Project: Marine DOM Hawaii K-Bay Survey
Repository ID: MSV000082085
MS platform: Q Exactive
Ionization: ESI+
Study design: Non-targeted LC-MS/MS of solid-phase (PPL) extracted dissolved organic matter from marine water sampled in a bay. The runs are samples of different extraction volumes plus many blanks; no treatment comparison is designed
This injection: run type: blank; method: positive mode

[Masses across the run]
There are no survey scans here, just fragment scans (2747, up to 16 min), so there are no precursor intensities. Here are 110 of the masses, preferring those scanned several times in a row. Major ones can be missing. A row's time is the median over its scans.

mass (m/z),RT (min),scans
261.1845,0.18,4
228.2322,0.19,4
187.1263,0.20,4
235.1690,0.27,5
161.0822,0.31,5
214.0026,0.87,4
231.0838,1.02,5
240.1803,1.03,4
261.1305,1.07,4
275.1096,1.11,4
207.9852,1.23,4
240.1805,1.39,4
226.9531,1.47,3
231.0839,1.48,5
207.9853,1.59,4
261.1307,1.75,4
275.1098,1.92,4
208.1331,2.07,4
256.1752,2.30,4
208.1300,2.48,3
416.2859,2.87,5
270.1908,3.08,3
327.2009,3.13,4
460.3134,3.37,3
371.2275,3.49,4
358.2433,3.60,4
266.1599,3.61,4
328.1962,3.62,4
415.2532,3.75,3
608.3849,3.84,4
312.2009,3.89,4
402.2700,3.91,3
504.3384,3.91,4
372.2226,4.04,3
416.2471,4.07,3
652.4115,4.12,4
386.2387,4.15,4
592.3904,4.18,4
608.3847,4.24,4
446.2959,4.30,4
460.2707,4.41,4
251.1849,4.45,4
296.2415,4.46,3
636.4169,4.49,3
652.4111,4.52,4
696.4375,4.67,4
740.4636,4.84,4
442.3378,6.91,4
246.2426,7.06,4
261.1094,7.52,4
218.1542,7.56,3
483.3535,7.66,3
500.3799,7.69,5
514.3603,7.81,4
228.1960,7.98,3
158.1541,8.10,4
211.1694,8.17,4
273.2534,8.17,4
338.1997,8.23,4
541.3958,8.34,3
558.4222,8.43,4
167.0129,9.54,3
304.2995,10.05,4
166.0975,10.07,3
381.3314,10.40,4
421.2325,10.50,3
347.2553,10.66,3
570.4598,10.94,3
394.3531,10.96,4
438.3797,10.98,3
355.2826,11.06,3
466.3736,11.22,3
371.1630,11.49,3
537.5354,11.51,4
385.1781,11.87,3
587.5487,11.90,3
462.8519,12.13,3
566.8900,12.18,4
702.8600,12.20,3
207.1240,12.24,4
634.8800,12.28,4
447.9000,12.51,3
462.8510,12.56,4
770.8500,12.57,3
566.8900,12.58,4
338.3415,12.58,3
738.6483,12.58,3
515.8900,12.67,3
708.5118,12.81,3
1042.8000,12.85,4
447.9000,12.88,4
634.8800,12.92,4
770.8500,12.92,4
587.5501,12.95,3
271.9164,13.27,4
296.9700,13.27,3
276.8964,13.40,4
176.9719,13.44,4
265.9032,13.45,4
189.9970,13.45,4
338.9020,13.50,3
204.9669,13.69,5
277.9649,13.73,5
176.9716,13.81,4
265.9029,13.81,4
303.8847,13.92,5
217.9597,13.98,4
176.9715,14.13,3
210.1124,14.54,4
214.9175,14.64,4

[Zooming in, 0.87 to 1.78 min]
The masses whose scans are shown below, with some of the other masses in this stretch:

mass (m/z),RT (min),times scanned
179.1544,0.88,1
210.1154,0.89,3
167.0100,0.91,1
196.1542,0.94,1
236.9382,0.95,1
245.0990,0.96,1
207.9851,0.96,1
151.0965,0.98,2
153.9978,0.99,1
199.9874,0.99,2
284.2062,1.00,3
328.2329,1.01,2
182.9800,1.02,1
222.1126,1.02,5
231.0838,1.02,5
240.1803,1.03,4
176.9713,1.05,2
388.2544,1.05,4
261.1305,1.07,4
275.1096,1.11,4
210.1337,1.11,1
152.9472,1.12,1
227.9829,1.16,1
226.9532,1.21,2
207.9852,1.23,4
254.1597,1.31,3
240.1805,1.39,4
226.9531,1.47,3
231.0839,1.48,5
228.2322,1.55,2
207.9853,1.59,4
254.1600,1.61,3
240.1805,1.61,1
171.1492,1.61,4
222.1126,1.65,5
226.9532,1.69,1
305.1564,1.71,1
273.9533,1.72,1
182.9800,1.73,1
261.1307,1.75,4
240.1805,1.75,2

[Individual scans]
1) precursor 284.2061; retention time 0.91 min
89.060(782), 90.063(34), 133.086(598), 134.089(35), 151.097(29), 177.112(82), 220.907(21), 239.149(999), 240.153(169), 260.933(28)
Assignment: [M+NH4]+ of C12H26O6; best candidate, uncertain: 3,6,9,12,15-Pentaoxaheptadecan-1-ol, CCOCCOCCOCCOCCOCCO. Estimated probability 0.55. Class: Organooxygen compounds.
Possible structures for C12H26O6 [M+NH4]+ (probability):
- 55% 3,6,9,12,15-Pentaoxaheptadecan-1-ol, CCOCCOCCOCCOCCOCCO
- 45% other

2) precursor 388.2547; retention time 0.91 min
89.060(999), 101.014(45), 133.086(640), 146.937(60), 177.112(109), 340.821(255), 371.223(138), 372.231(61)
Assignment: Likely Octaethylene glycol, OCCOCCOCCOCCOCCOCCOCCOCCO or a close isomer (C16H34O9, [M+NH4]+). Estimated probability 0.90. Class: Organooxygen compounds.
Possible structures for C16H34O9 [M+NH4]+ (probability):
- 44% Octaethylene glycol, OCCOCCOCCOCCOCCOCCOCCOCCO
- 56% other

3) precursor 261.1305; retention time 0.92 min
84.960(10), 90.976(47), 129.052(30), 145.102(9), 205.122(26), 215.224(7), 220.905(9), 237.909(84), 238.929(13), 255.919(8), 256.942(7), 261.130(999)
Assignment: Reads as inorganic or metal-containing ion. Estimated probability 0.80.

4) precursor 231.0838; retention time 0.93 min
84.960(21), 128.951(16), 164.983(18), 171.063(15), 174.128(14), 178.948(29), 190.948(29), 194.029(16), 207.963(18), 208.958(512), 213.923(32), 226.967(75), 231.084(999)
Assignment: Reads as inorganic or metal-containing ion. Estimated probability 0.80.

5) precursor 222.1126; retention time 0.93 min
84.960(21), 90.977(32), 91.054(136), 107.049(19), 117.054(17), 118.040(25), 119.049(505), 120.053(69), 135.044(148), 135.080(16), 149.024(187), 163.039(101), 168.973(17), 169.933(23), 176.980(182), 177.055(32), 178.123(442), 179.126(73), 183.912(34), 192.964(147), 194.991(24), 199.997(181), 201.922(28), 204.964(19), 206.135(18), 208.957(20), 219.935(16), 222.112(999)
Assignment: Ion formula probably C12H16NO3+. Estimated probability 0.69.

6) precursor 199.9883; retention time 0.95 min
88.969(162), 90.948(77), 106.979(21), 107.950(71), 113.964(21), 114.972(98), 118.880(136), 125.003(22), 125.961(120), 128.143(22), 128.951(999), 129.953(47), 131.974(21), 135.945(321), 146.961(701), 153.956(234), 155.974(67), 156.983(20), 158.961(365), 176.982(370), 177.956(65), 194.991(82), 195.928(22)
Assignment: Reads as inorganic or metal-containing ion. Estimated probability 0.80.

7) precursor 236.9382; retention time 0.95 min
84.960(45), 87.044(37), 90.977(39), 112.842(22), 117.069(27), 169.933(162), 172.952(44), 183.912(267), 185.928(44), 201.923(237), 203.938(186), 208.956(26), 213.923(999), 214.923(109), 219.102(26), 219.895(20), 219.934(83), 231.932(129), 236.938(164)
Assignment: Reads as inorganic or metal-containing ion. Estimated probability 0.80.

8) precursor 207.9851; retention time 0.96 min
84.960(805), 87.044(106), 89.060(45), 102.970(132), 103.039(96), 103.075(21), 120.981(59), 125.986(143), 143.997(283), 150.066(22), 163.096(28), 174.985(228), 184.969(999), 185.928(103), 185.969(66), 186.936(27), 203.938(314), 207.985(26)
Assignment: Reads as inorganic or metal-containing ion. Estimated probability 0.80.

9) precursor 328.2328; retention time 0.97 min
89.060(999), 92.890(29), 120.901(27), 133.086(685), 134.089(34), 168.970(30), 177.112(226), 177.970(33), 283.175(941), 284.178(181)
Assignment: [M+NH4]+ of C14H30O7; best candidate, uncertain: CCOCCOCCOCCOCCOCCOCCO. Estimated probability 0.62. Class: Organooxygen compounds.
Possible structures for C14H30O7 [M+NH4]+ (probability):
- 62% CCOCCOCCOCCOCCOCCOCCO
- 38% other

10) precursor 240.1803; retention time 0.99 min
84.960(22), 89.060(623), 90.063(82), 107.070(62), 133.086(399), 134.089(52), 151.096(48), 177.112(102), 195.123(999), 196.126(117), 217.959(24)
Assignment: [M+NH4]+ of C10H22O5, probably 3,6,9,12-Tetraoxatetradecan-1-ol, CCOCCOCCOCCOCCO. Estimated probability 0.73. Class: Organooxygen compounds.
Possible structures for C10H22O5 [M+NH4]+ (probability):
- 73% 3,6,9,12-Tetraoxatetradecan-1-ol, CCOCCOCCOCCOCCO
- 27% other

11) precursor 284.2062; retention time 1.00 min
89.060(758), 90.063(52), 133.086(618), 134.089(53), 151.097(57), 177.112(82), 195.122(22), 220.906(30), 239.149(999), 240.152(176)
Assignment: [M+NH4]+ of C12H26O6; best candidate, uncertain: 3,6,9,12,15-Pentaoxaheptadecan-1-ol, CCOCCOCCOCCOCCOCCO. Estimated probability 0.55. Class: Organooxygen compounds.
Possible structures for C12H26O6 [M+NH4]+ (probability):
- 55% 3,6,9,12,15-Pentaoxaheptadecan-1-ol, CCOCCOCCOCCOCCOCCO
- 45% other

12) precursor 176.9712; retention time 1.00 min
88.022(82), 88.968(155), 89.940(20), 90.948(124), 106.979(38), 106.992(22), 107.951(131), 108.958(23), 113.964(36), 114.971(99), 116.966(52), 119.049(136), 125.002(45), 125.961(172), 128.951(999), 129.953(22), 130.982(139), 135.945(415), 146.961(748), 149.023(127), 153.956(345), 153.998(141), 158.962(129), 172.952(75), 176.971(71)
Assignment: Reads as inorganic or metal-containing ion. Estimated probability 0.80.

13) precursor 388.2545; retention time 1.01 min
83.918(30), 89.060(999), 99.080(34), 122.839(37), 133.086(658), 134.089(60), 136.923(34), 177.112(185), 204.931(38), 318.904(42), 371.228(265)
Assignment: [M+NH4]+ of C16H34O9, probably Octaethylene glycol, OCCOCCOCCOCCOCCOCCOCCOCCO. Estimated probability 0.90. Class: Organooxygen compounds.
Possible structures for C16H34O9 [M+NH4]+ (probability):
- 90% Octaethylene glycol, OCCOCCOCCOCCOCCOCCOCCOCCO
- 10% other

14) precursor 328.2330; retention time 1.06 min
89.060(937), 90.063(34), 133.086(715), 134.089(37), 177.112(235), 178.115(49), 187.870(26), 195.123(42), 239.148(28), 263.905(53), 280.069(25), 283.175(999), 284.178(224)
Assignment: [M+NH4]+ of C14H30O7; best candidate, uncertain: CCOCCOCCOCCOCCOCCOCCO. Estimated probability 0.62.
Possible structures for C14H30O7 [M+NH4]+ (probability):
- 62% CCOCCOCCOCCOCCOCCOCCO
- 38% other

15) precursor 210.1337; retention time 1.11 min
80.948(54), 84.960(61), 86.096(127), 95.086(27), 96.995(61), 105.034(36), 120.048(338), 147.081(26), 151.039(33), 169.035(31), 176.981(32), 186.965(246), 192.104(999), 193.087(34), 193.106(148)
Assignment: Ion formula probably C8H20NO5+. This ion alone may not settle the call. Some main peaks are unassigned, so the spectrum may be mixed.

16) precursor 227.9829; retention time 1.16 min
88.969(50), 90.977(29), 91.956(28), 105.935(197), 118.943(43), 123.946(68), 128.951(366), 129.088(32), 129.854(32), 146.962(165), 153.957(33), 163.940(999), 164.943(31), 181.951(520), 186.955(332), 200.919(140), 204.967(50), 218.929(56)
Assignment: Reads as inorganic or metal-containing ion. Estimated probability 0.80.

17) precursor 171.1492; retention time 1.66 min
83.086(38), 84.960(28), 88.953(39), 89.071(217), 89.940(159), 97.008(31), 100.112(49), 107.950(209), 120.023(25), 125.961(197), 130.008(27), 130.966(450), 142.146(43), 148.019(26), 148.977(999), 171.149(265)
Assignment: Ion formula probably C9H19N2O+. Some main peaks are unassigned, so the spectrum may be mixed.

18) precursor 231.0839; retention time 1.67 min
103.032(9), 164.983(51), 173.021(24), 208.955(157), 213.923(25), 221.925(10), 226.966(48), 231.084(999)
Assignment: Reads as inorganic or metal-containing ion. Estimated probability 0.80.

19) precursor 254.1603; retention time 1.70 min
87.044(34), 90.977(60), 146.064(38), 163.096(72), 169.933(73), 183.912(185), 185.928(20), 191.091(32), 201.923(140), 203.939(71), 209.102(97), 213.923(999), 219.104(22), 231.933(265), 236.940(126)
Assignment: Reads as inorganic or metal-containing ion. Estimated probability 0.80.

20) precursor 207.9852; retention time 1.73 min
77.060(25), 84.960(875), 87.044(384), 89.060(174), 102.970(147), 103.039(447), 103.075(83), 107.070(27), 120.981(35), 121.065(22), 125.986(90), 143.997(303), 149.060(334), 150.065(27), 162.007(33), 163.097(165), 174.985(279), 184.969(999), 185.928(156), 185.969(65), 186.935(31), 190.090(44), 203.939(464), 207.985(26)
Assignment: Reads as inorganic or metal-containing ion. Estimated probability 0.80.

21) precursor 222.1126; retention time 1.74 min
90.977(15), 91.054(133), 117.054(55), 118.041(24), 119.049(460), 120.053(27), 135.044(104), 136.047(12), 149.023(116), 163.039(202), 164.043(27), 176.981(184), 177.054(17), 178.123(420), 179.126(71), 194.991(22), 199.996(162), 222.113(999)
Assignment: Ion formula probably C12H16NO3+. Estimated probability 0.69.

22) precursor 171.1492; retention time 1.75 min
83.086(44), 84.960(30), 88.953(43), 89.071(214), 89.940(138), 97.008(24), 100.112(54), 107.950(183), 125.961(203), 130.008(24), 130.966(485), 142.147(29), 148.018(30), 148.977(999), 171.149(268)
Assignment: Ion formula probably C9H19N2O+. Some main peaks are unassigned, so the spectrum may be mixed.

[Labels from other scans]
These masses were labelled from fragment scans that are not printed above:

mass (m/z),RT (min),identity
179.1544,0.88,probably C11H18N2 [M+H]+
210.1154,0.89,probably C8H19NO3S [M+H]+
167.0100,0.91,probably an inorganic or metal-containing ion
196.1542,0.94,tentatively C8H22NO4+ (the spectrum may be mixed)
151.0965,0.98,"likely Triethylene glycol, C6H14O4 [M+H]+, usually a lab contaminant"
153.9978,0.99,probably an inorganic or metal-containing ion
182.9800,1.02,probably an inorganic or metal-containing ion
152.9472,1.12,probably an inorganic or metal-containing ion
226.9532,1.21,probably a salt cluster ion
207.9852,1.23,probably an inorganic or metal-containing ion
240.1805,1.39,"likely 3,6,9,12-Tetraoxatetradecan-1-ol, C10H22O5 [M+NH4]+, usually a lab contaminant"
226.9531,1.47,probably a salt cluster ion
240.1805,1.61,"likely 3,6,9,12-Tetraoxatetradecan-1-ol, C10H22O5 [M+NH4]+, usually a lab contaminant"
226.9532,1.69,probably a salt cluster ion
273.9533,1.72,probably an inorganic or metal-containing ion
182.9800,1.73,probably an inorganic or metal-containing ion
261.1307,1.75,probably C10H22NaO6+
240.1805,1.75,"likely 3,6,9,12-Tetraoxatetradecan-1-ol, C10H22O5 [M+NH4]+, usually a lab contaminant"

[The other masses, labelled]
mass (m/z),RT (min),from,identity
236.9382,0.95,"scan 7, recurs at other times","probably an inorganic or metal-containing ion (perhaps background, or a peak's tail)"
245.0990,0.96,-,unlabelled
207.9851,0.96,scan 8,probably an inorganic or metal-containing ion
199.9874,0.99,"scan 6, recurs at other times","probably an inorganic or metal-containing ion (perhaps background, or a peak's tail)"
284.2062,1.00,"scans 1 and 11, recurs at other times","tentatively 3,6,9,12,15-Pentaoxaheptadecan-1-ol, C12H26O6 [M+NH4]+, usually a lab contaminant (perhaps background, or a peak's tail)"
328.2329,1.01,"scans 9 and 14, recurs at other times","tentatively CCOCCOCCOCCOCCOCCOCCO, C14H30O7 [M+NH4]+, usually a lab contaminant (perhaps background, or a peak's tail)"
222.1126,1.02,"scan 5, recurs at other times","tentatively C12H16NO3+ (perhaps background, or a peak's tail)"
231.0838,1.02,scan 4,probably an inorganic or metal-containing ion
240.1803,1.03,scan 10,"likely 3,6,9,12-Tetraoxatetradecan-1-ol, C10H22O5 [M+NH4]+, usually a lab contaminant"
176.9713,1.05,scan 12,probably an inorganic or metal-containing ion
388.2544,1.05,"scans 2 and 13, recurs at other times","likely Octaethylene glycol or an isomer, C16H34O9 [M+NH4]+, usually a lab contaminant (perhaps background, or a peak's tail)"
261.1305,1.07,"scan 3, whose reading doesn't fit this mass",unlabelled
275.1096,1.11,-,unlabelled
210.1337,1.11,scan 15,tentatively C8H20NO5+ (the spectrum may be mixed)
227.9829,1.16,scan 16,probably an inorganic or metal-containing ion
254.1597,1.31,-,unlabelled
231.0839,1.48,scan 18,probably an inorganic or metal-containing ion
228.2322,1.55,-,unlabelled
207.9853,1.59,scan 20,probably an inorganic or metal-containing ion
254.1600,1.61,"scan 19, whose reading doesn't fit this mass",unlabelled
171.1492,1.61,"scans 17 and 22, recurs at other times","tentatively C9H19N2O+ (the spectrum may be mixed) (perhaps background, or a peak's tail)"
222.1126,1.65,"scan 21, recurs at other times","tentatively C12H16NO3+ (perhaps background, or a peak's tail)"
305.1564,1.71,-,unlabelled